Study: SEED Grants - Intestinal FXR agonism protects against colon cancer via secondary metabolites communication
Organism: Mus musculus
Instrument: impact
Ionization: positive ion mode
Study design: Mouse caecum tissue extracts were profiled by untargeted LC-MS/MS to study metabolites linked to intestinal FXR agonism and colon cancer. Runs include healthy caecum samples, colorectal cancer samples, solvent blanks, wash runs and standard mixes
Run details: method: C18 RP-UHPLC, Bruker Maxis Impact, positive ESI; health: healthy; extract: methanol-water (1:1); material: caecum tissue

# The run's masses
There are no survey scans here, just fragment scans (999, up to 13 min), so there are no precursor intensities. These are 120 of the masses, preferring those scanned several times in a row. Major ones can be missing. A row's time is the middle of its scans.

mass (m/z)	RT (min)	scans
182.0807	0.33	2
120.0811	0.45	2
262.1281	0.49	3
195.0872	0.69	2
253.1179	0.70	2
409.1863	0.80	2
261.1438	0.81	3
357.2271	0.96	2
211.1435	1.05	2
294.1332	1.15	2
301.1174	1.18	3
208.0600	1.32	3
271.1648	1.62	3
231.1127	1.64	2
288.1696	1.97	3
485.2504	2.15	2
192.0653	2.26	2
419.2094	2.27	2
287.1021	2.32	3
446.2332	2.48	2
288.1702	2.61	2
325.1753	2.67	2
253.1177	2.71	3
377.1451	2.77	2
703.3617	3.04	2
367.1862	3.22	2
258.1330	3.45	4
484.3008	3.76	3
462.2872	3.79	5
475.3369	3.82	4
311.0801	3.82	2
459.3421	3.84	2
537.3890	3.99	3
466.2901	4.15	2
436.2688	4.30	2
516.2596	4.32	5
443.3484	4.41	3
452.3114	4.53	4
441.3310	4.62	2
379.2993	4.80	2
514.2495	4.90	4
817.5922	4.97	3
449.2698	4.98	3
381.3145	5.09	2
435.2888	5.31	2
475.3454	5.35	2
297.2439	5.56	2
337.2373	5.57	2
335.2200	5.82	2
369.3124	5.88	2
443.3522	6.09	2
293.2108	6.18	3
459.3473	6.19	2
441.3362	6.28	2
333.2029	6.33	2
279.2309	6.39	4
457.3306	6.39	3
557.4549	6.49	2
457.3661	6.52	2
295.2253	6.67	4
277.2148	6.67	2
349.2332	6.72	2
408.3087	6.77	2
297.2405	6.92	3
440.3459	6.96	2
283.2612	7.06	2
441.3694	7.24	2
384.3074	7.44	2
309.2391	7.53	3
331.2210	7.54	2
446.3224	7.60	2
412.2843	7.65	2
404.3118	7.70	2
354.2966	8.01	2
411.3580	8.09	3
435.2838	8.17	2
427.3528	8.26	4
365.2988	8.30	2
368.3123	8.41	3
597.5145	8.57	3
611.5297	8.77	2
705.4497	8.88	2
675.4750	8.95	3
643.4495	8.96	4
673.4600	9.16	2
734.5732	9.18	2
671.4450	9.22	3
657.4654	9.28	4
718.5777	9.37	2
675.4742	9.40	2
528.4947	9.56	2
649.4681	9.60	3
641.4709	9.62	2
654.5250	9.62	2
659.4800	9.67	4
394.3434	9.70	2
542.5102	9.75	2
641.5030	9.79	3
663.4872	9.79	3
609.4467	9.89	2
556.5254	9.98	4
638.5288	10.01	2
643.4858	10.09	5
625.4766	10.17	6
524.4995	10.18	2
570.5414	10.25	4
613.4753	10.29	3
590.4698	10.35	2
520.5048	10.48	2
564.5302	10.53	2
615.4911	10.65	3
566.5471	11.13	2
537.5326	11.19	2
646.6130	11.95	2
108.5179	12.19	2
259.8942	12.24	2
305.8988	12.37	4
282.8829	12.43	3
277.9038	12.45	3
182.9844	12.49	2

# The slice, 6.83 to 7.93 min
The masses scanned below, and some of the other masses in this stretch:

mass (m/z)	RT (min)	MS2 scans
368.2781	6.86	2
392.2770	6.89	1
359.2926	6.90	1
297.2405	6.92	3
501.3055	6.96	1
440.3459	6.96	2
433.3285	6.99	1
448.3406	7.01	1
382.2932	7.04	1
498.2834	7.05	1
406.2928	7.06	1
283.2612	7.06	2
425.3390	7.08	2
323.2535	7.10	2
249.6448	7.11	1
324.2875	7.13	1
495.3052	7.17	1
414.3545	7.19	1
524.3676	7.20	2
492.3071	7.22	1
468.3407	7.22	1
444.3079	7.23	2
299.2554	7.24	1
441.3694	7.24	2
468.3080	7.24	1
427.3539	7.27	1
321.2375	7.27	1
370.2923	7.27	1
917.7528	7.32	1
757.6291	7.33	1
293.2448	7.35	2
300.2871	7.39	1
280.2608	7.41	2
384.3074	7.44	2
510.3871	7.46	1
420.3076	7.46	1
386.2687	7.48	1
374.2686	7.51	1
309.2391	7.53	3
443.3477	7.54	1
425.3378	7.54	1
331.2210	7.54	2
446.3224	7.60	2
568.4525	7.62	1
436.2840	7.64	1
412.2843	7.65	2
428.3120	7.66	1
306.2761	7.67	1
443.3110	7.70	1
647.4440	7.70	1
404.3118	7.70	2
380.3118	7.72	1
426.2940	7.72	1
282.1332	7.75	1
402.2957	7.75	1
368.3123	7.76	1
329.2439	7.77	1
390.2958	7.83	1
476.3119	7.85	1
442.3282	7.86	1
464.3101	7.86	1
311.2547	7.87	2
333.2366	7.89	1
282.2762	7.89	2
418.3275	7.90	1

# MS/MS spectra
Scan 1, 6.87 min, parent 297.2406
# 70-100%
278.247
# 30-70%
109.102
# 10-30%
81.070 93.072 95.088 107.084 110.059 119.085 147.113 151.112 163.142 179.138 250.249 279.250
Ion formula probably C18H33O3+. Some main peaks are unassigned, so the spectrum may be mixed.

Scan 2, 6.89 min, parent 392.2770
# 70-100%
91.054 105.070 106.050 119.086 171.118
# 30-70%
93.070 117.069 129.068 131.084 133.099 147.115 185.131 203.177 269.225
C23H38NO4+; most likely C23H37NO4 as [M+H]+. No structure assigned. Confidence 0.96. Likely class: Carboxylic acids and derivatives.
Peak formulas, by exact mass: 91.054 = C7H7+ | 93.070 = C7H9+ | 105.070 = C8H9+ | 106.050 = C3H8NO3+ | 117.069 = C9H9+ | 119.086 = C9H11+ | 129.068 = C10H9+ | 131.084 = C10H11+ | 147.115 = C11H15+ | 171.118 = C13H15+ | 185.131 = C14H17+ | 203.177 = C15H23+ (loss of C8H15NO4) | 269.225 = C20H29+ (loss of C3H9NO4)

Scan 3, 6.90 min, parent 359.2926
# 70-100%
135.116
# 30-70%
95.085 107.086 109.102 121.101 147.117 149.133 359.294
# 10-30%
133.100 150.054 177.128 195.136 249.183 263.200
Lithocholic acid, C24H40O3, [M+H-H2O]+, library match (level 2). SMILES C12CCC3CC(O)CCC3(C)C1CCC1(C)C(C(C)CCC(=O)O)CCC21. Belongs to Lipids and lipid-like molecules > Steroids and steroid derivatives.
Peak formulas, by exact mass: 95.085 = C7H11+ | 107.086 = C8H11+ | 109.102 = C8H13+ | 121.101 = C9H13+ | 133.100 = C10H13+ | 135.116 = C10H15+ | 147.117 = C11H15+ | 149.133 = C11H17+ | 177.128 = C12H17O+ (loss of C12H22O) | 195.136 = C12H19O2+ (loss of C12H20) | 249.183 = C16H25O2+ (loss of C8H14) | 263.200 = C17H27O2+ (loss of C7H12) | 359.294 = precursor

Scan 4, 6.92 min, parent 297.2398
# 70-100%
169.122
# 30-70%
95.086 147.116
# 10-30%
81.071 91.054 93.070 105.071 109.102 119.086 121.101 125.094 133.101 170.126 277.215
Composition C18H33O3+; not identified further. Confidence 1.00.
Peak formulas, by exact mass: 81.071 = C6H9+ | 91.054 = C7H7+ | 93.070 = C7H9+ | 95.086 = C7H11+ | 105.071 = C8H9+ | 109.102 = C8H13+ (loss of C10H20O3) | 119.086 = C9H11+ | 121.101 = C9H13+ (loss of C9H20O3) | 125.094 = C8H13O+ (loss of C10H20O2) | 133.101 = C10H13+ | 147.116 = C11H15+ | 169.122 = C10H17O2+ (loss of C8H16O)

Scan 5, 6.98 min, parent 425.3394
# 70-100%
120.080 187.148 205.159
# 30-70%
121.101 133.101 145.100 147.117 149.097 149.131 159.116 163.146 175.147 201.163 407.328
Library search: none. Tentative formulas, best first: C24H45N2O4+, score 0.14. Precursor loses H2O to 407.328. Low-mass fragments fit 121.101 C9H13+.

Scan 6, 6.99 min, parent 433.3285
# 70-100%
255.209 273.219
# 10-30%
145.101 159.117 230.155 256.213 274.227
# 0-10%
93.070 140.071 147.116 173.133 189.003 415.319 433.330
C27H45O4+; most likely C27H44O4 as [M+H]+. No structure assigned. Confidence 0.94.
Peak formulas, by exact mass: 93.070 = C7H9+ | 145.101 = C11H13+ | 147.116 = C11H15+ | 159.117 = C12H15+ | 173.133 = C13H17+ | 255.209 = C19H27+ (loss of C8H18O4) | 273.219 = C19H29O+ (loss of C8H16O3) | 415.319 = C27H43O3+ (loss of H2O) | 433.330 = precursor

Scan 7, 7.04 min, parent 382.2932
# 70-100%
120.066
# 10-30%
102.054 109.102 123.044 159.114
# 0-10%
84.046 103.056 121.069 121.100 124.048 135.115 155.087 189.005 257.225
Composition C22H40NO4+; not identified further. Confidence 1.00. Likely class: Carboxylic acids and derivatives.
Peak formulas, by exact mass: 84.046 = C4H6NO+ | 102.054 = C4H8NO2+ | 109.102 = C8H13+ | 120.066 = C4H10NO3+ | 121.100 = C9H13+ | 123.044 = C7H7O2+ | 135.115 = C10H15+ | 257.225 = C19H29+

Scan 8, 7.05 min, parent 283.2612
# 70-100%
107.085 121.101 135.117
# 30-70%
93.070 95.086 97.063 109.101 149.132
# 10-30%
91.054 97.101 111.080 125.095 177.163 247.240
C18H35O2+; most likely C18H34O2 as [M+H]+. No structure assigned. Confidence 0.87. Likely class: Fatty Acyls.
Peak formulas, by exact mass: 91.054 = C7H7+ | 93.070 = C7H9+ | 95.086 = C7H11+ (loss of C11H24O2) | 97.063 = C6H9O+ (loss of C12H26O) | 97.101 = C7H13+ (loss of C11H22O2) | 107.085 = C8H11+ | 109.101 = C8H13+ (loss of C10H22O2) | 111.080 = C7H11O+ (loss of C11H24O) | 121.101 = C9H13+ | 125.095 = C8H13O+ (loss of C10H22O) | 135.117 = C10H15+ | 149.132 = C11H17+ | 247.240 = C18H31+ (loss of 2 H2O)

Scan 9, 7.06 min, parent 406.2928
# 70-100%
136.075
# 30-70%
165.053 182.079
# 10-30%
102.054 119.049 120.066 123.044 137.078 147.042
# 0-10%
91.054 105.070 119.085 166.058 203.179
Level 3: C24H39NO4 | [M+H]+ | Tyr-C15:0 or isomer | Oc1ccc(CC(NC(=O)CCCCCCCCCCCCCC)C(=O)O)cc1 Chain isomers are possible.
Peak formulas, by exact mass: 91.054 = C7H7+ | 119.049 = C8H7O+ | 123.044 = C7H7O2+ | 136.075 = C8H10NO+ | 147.042 = C9H7O2+ | 165.053 = C9H9O3+ | 182.079 = C9H12NO3+

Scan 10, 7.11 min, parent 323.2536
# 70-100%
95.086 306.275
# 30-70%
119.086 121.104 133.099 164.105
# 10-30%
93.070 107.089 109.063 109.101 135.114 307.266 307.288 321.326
Ion formula probably C20H35O3+. Some main peaks are unassigned, so the spectrum may be mixed.

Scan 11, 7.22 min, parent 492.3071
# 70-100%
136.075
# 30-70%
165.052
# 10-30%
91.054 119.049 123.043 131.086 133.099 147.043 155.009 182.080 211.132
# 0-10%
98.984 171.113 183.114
C31H42NO4+; most likely C31H41NO4 as [M+H]+. No structure assigned. Confidence 0.88. Likely class: Carboxylic acids and derivatives.
Peak formulas, by exact mass: 91.054 = C7H7+ | 119.049 = C8H7O+ | 123.043 = C7H7O2+ | 131.086 = C10H11+ | 136.075 = C8H10NO+ | 147.043 = C9H7O2+ | 165.052 = C9H9O3+ | 182.080 = C9H12NO3+ | 183.114 = C14H15+ | 211.132 = C12H19O3+

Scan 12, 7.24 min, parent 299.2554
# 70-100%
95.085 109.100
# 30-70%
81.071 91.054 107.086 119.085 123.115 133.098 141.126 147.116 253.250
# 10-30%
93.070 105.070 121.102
Composition C18H35O3+; not identified further. Confidence 1.00.
Peak formulas, by exact mass: 81.071 = C6H9+ | 91.054 = C7H7+ | 93.070 = C7H9+ | 95.085 = C7H11+ | 105.070 = C8H9+ | 107.086 = C8H11+ | 109.100 = C8H13+ (loss of C10H22O3) | 119.085 = C9H11+ | 121.102 = C9H13+ | 123.115 = C9H15+ (loss of C9H20O3) | 141.126 = C9H17O+ (loss of C9H18O2) | 147.116 = C11H15+ | 253.250 = C17H33O+ (loss of CH2O2)

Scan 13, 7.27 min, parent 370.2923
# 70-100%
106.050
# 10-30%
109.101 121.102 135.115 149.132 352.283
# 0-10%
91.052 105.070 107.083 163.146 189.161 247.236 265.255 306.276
Composition C21H40NO4+; not identified further. Confidence 1.00. Likely class: Carboxylic acids and derivatives.
Peak formulas, by exact mass: 91.052 = C7H7+ | 105.070 = C8H9+ | 106.050 = C3H8NO3+ | 109.101 = C8H13+ | 121.102 = C9H13+ | 135.115 = C10H15+ | 149.132 = C11H17+ | 163.146 = C12H19+ | 189.161 = C14H21+ | 306.276 = C20H36NO+ (loss of CH2O2 + H2O) | 352.283 = C21H38NO3+ (loss of H2O)

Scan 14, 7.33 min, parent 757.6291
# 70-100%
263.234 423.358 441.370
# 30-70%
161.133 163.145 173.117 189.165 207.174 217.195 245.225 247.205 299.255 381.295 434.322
Ion formula probably C48H85O6+. Confidence 0.78.
Peak formulas, by exact mass: 161.133 = C12H17+ | 173.117 = C9H17O3+ | 189.165 = C14H21+ | 207.174 = C14H23O+ | 217.195 = C16H25+ | 245.225 = C18H29+ | 247.205 = C17H27O+ | 263.234 = C18H31O+ | 299.255 = C18H35O3+ | 381.295 = C23H41O4+ | 423.358 = C30H47O+ | 441.370 = C30H49O2+

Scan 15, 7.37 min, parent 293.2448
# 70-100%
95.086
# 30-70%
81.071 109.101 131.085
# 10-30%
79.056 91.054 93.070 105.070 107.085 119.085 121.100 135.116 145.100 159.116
C19H33O2+; most likely C19H32O2 as [M+H]+. No structure assigned. Confidence 0.91.
Peak formulas, by exact mass: 81.071 = C6H9+ | 91.054 = C7H7+ | 93.070 = C7H9+ | 95.086 = C7H11+ (loss of C12H22O2) | 105.070 = C8H9+ (loss of C11H24O2) | 107.085 = C8H11+ (loss of C11H22O2) | 109.101 = C8H13+ (loss of C11H20O2) | 119.085 = C9H11+ (loss of C10H22O2) | 121.100 = C9H13+ (loss of C10H20O2) | 131.085 = C10H11+ | 135.116 = C10H15+ (loss of C9H18O2) | 145.100 = C11H13+ | 159.116 = C12H15+

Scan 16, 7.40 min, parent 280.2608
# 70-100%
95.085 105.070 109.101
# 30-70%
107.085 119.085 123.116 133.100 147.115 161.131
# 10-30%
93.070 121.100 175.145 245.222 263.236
A weak lead: FA 18:2 amide, C18H33NO, [M+H]+. Confidence 0.63.
Peak formulas, by exact mass: 93.070 = C7H9+ (loss of C11H25NO) | 95.085 = C7H11+ (loss of C11H23NO) | 105.070 = C8H9+ | 107.085 = C8H11+ (loss of C10H23NO) | 109.101 = C8H13+ (loss of C10H21NO) | 119.085 = C9H11+ | 121.100 = C9H13+ (loss of C9H21NO) | 123.116 = C9H15+ (loss of C9H19NO) | 133.100 = C10H13+ | 147.115 = C11H15+ | 263.236 = C18H31O+ (loss of NH3)

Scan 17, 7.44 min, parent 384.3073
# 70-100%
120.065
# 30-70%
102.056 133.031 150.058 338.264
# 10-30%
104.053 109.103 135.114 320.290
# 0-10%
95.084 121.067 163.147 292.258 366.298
Composition C22H42NO4+; not identified further. Confidence 1.00. Likely class: Carboxylic acids and derivatives.
Peak formulas, by exact mass: 95.084 = C7H11+ | 102.056 = C4H8NO2+ | 120.065 = C4H10NO3+ | 163.147 = C12H19+ | 320.290 = C21H38NO+ (loss of CH2O2 + H2O) | 338.264 = C20H36NO3+ (loss of C2H6O) | 366.298 = C22H40NO3+ (loss of H2O)

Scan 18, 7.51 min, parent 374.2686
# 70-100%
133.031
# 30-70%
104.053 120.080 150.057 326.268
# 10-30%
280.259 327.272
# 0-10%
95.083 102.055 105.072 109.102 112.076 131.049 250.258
C20H40NO3S+; most likely C20H39NO3S as [M+H]+. No structure assigned. Confidence 0.95.
Peak formulas, by exact mass: 102.055 = C4H8NO2+ | 104.053 = C4H10NS+ | 105.072 = C5H13S+ | 109.102 = C8H13+ | 112.076 = C6H10NO+ | 120.080 = C8H10N+ | 131.049 = C9H7O+ | 133.031 = C5H9O2S+ | 150.057 = C5H12NO2S+ | 280.259 = C18H34NO+ (loss of C2H6O2S) | 326.268 = C19H36NO3+ (loss of CH4S)

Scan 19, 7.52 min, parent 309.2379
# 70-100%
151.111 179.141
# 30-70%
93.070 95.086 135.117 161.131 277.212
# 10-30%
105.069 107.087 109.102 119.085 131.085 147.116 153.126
Composition C19H33O3+; not identified further. Confidence 1.00.
Peak formulas, by exact mass: 93.070 = C7H9+ | 95.086 = C7H11+ | 105.069 = C8H9+ | 107.087 = C8H11+ | 109.102 = C8H13+ | 119.085 = C9H11+ (loss of C10H22O3) | 131.085 = C10H11+ | 135.117 = C10H15+ (loss of C9H18O3) | 147.116 = C11H15+ (loss of C8H18O3) | 151.111 = C10H15O+ (loss of C9H18O2) | 153.126 = C10H17O+ (loss of C9H16O2) | 161.131 = C12H17+ (loss of C7H16O3) | 179.141 = C12H19O+ (loss of C7H14O2) | 277.212 = C18H29O2+ (loss of CH4O)

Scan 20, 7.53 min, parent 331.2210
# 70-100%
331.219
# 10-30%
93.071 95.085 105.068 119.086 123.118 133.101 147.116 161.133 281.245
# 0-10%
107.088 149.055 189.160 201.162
Composition C19H32NaO3+; not identified further. Another ion of the same compound would help confirm this. Confidence 0.97.
Peak formulas, by exact mass: 93.071 = C7H9+ | 95.085 = C7H11+ | 119.086 = C9H11+ | 123.118 = C9H15+ | 133.101 = C10H13+ (loss of C9H19NaO3) | 147.116 = C11H15+ (loss of C8H17NaO3) | 149.055 = C7H10NaO2+ (loss of C12H22O) | 161.133 = C12H17+ (loss of C7H15NaO3)

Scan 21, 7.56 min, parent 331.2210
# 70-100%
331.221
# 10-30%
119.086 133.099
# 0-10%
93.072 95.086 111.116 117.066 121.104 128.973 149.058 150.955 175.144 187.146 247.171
Composition C19H32NaO3+; not identified further. Another ion of the same compound would help confirm this.

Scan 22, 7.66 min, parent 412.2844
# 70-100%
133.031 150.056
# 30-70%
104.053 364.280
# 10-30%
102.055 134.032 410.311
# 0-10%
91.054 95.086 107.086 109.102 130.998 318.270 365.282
A weak lead: FA 18:2 amide of methionine, C23H41NO3S, [M+H]+. Confidence 0.58.
Peak formulas, by exact mass: 91.054 = C7H7+ | 95.086 = C7H11+ | 102.055 = C4H8NO2+ | 104.053 = C4H10NS+ | 107.086 = C8H11+ | 109.102 = C8H13+ | 133.031 = C5H9O2S+ | 150.056 = C5H12NO2S+ | 364.280 = C22H38NO3+ (loss of CH4S)

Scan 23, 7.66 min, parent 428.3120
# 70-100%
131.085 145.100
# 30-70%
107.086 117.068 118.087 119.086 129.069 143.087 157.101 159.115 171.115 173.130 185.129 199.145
Tentative: FA 22:6 amide of valine (C27H41NO3, [M+H]+). Class: N-acyl amide.
Peak formulas, by exact mass: 107.086 = C8H11+ | 117.068 = C9H9+ | 118.087 = C5H12NO2+ | 119.086 = C9H11+ | 129.069 = C10H9+ | 131.085 = C10H11+ | 143.087 = C11H11+ | 145.100 = C11H13+ | 157.101 = C12H13+ | 159.115 = C12H15+ | 171.115 = C13H15+ | 173.130 = C13H17+ | 199.145 = C15H19+

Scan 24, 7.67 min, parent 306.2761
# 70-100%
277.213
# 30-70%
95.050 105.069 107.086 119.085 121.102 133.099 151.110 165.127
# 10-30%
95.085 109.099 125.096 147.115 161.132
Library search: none. No confident formula. Low-mass fragments fit 121.102 C9H13+, 95.050 C6H7O+.

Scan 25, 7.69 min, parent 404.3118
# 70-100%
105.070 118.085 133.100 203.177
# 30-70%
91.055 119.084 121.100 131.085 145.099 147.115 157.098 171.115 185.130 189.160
Level 3: related to FA 20:4 amide of glycine, with +C3H6 (+42.0470 Da). (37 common, 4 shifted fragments) Formula C25H41NO3, [M+H]+. Likely change: C3H6 more (longer chain).
Peak formulas, by exact mass: 91.055 = C7H7+ | 105.070 = C8H9+ | 118.085 = C5H12NO2+ | 119.084 = C9H11+ | 121.100 = C9H13+ | 131.085 = C10H11+ | 133.100 = C10H13+ | 145.099 = C11H13+ | 147.115 = C11H15+ | 171.115 = C13H15+ | 185.130 = C14H17+ | 203.177 = C15H23+

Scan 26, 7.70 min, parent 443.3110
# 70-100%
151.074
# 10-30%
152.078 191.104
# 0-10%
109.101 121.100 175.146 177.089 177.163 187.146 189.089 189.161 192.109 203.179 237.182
C28H43O4+; most likely C28H42O4 as [M+H]+. No structure assigned. Confidence 0.73.
Possible structures for C28H42O4 [M+H]+ (probability): COC(=O)C(C)CCCC(C)=CCCC(C)=CCCC1(C)CCc2cc(O)cc(C)c2O1, p=0.15 | CC(=CCCC(C)=CCCC1(C)CCc2cc(O)c(C)c(C)c2O1)CCC=C(CO)CO, p=0.11 | CC(=CCCC(C)=CCCC1(C)CCc2c(C)c(O)cc(C)c2O1)CCC=C(CO)CO, p=0.05 | CC(=CCCC1(C)CCc2c(C)c(O)cc(C)c2O1)CCC=C(C)CCCC(C)C(=O)O, p=0.03 | something else, p=0.66
Peak formulas, by exact mass: 109.101 = C8H13+ | 151.074 = C9H11O2+ | 175.146 = C13H19+ | 177.089 = C11H13O2+ | 187.146 = C14H19+ | 189.089 = C12H13O2+ | 189.161 = C14H21+ | 191.104 = C12H15O2+ | 203.179 = C15H23+ | 237.182 = C15H25O2+

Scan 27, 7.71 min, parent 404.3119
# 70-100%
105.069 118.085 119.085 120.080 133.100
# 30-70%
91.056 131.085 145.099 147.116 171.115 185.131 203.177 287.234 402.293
[M+H]+ of C25H41NO3; probably Phe-C16:0, CCCCCCCCCCCCCCCC(=O)NC(Cc1ccccc1)C(=O)O or a near isomer. Confidence 0.73.
Possible structures for C25H41NO3 [M+H]+ (probability): Phe-C16:0, CCCCCCCCCCCCCCCC(=O)NC(Cc1ccccc1)C(=O)O, p=0.24 | something else, p=0.76
Peak formulas, by exact mass: 91.056 = C7H7+ | 105.069 = C8H9+ | 118.085 = C5H12NO2+ | 119.085 = C9H11+ | 120.080 = C8H10N+ | 131.085 = C10H11+ | 133.100 = C10H13+ | 145.099 = C11H13+ | 147.116 = C11H15+ | 171.115 = C13H15+ | 185.131 = C14H17+ | 203.177 = C15H23+ | 287.234 = C20H31O+ (loss of C5H11NO2)

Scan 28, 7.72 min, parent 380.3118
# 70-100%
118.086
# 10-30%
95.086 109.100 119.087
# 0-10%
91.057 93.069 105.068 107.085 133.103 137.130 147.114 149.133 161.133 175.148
A weak lead: FA 18:2 amide of norvaline, C23H41NO3, [M+H]+. Confidence 0.56.
Peak formulas, by exact mass: 93.069 = C7H9+ | 95.086 = C7H11+ | 105.068 = C8H9+ | 107.085 = C8H11+ | 109.100 = C8H13+ | 118.086 = C5H12NO2+ | 137.130 = C10H17+ | 149.133 = C11H17+ | 161.133 = C12H17+ | 175.148 = C13H19+

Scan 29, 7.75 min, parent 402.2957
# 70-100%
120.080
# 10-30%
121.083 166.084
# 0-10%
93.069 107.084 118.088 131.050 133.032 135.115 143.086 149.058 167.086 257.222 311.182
Comes out with scan 28, and together they fit one molecule, C23H41NO3, as [M+H]+ there and [M+Na]+ here. Without that clue: C25H40NO3+; most likely C25H39NO3 as [M+H]+. No structure assigned. Confidence 0.96. Likely class: Carboxylic acids and derivatives.
Peak formulas, by exact mass: 93.069 = C7H9+ | 107.084 = C8H11+ | 120.080 = C8H10N+ | 131.050 = C9H7O+ | 143.086 = C11H11+ | 149.058 = C9H9O2+

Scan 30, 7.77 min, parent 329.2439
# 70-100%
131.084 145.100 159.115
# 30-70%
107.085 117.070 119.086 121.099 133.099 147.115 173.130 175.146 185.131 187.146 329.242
Formula C20H34O2 ([M+Na]+), rings plus double bonds: 4. No structure assigned.
Peak formulas, by exact mass: 107.085 = C8H11+ | 117.070 = C9H9+ | 119.086 = C9H11+ | 145.100 = C11H13+ | 329.242 = precursor

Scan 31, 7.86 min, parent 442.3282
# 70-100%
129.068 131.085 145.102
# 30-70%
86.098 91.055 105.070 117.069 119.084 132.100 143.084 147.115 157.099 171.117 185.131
[M+H]+ of FA 22:6 amide of leucine, C28H43NO3; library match, given at the level the spectrum supports.
Peak formulas, by exact mass: 86.098 = C5H12N+ | 91.055 = C7H7+ | 105.070 = C8H9+ | 117.069 = C9H9+ | 119.084 = C9H11+ | 129.068 = C10H9+ | 131.085 = C10H11+ | 132.100 = C6H14NO2+ | 143.084 = C11H11+ | 145.102 = C11H13+ | 147.115 = C11H15+ | 157.099 = C12H13+ | 171.117 = C13H15+ | 185.131 = C14H17+

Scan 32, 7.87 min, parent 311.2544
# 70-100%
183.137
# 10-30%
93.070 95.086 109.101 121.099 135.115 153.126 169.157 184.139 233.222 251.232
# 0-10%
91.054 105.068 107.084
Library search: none. Tentative formulas, best first: C19H35O3+, score 0.45. Precursor loses C2H4O2 to 251.232. Low-mass fragments fit 95.086 C7H11+, 93.070 C7H9+.

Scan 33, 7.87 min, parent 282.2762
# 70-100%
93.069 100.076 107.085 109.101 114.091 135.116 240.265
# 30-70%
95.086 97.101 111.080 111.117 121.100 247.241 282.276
C18H36NO+; most likely C18H35NO as [M+H]+. No structure assigned. A better scan would help confirm this. Confidence 0.78.
Peak formulas, by exact mass: 93.069 = C7H9+ | 95.086 = C7H11+ (loss of C11H25NO) | 97.101 = C7H13+ (loss of C11H23NO) | 100.076 = C5H10NO+ (loss of C13H26) | 107.085 = C8H11+ | 109.101 = C8H13+ (loss of C10H23NO) | 111.080 = C7H11O+ (loss of C11H25N) | 111.117 = C8H15+ (loss of C10H21NO) | 114.091 = C6H12NO+ (loss of C12H24) | 121.100 = C9H13+ | 135.116 = C10H15+ | 240.265 = C16H34N+ (loss of C2H2O) | 247.241 = C18H31+ (loss of H2O + NH3) | 282.276 = precursor

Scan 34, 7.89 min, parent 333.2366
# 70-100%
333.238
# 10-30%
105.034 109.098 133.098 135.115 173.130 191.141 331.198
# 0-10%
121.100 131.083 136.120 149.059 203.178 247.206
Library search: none. Tentative formulas, best first: C16H33N2O5+, score 0.53. The first would be C16H32N2O5 as [M+H]+. If C16H33N2O5+: assigned ions: 203.178 C15H23+, 191.141 C13H19O+, 173.130 C8H17N2O2+, 149.059 C9H9O2+, 135.115 C10H15+, 133.098 C5H13N2O2+, 131.083 C5H11N2O2+, 121.100 C9H13+, 105.034 C7H5O+.

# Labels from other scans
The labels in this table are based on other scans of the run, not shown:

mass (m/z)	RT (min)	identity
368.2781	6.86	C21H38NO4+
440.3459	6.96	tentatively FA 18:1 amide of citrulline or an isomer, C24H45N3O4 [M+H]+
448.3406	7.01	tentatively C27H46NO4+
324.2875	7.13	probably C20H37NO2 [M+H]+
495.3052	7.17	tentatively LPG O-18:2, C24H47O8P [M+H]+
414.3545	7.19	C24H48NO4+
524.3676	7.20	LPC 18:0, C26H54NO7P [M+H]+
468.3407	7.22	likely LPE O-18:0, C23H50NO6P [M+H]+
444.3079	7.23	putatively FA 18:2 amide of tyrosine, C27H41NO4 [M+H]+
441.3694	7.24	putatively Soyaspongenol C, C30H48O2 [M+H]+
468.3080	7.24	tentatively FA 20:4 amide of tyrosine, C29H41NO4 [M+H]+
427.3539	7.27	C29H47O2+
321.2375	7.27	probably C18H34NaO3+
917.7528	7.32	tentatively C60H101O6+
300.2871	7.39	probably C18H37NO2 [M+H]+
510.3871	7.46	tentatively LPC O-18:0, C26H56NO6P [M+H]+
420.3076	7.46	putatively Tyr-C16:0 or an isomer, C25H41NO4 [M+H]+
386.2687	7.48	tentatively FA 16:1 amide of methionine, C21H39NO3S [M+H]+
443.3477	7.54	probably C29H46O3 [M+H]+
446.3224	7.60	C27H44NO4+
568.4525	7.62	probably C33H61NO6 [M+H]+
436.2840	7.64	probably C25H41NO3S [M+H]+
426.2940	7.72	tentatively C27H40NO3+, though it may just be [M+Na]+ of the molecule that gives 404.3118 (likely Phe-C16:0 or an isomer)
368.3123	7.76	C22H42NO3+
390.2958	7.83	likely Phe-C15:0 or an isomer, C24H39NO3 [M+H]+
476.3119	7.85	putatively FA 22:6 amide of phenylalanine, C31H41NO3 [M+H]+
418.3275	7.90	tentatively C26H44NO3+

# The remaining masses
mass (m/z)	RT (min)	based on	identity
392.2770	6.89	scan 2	probably C23H37NO4 [M+H]+
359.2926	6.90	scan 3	putatively Lithocholic acid, C24H40O3 [M+H-H2O]+
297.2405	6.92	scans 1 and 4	tentatively C18H33O3+ (the spectrum may be mixed)
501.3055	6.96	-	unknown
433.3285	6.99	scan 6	probably C27H44O4 [M+H]+
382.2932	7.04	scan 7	C22H40NO4+
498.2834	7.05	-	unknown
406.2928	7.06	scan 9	tentatively Tyr-C15:0 or an isomer, C24H39NO4 [M+H]+
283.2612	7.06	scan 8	probably C18H34O2 [M+H]+
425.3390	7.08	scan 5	unknown
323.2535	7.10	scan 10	tentatively C20H35O3+ (the spectrum may be mixed)
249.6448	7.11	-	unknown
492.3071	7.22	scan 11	probably C31H41NO4 [M+H]+
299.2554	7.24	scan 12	C18H35O3+
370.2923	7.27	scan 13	C21H40NO4+
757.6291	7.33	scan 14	tentatively C48H85O6+
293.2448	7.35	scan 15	probably C19H32O2 [M+H]+
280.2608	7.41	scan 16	tentatively FA 18:2 amide, C18H33NO [M+H]+
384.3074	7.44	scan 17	C22H42NO4+
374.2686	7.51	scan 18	probably C20H39NO3S [M+H]+
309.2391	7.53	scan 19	C19H33O3+
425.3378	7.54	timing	probably [M+H-H2O]+ of the molecule that gives 443.3477 (C29H46O3)
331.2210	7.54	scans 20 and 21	probably C19H32NaO3+
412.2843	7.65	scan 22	tentatively FA 18:2 amide of methionine, C23H41NO3S [M+H]+
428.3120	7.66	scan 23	tentatively FA 22:6 amide of valine or an isomer, C27H41NO3 [M+H]+
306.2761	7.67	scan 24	unknown
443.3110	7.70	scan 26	probably C28H42O4 [M+H]+
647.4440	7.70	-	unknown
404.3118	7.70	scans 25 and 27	likely Phe-C16:0 or an isomer, C25H41NO3 [M+H]+
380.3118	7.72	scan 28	tentatively FA 18:2 amide of norvaline, C23H41NO3 [M+H]+
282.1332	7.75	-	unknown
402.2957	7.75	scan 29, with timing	probably C25H39NO3 [M+H]+, though it may just be [M+Na]+ of the molecule that gives 380.3118 (tentatively FA 18:2 amide of norvaline)
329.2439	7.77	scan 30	probably C20H34O2 [M+Na]+
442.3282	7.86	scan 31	putatively FA 22:6 amide of leucine, C28H43NO3 [M+H]+
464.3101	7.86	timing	probably [M+Na]+ of the molecule that gives 442.3282 (putatively FA 22:6 amide of leucine)
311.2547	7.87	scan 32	unknown
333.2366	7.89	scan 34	unknown
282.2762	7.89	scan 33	probably C18H35NO [M+H]+

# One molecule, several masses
- At 7.54 min, 2 masses probably come from one molecule, C29H46O3: 443.3477 [M+H]+ and 425.3378 [M+H-H2O]+.
- At 7.86 min, 2 masses probably come from one molecule, putatively FA 22:6 amide of leucine (C28H43NO3): 442.3282 [M+H]+ and 464.3101 [M+Na]+.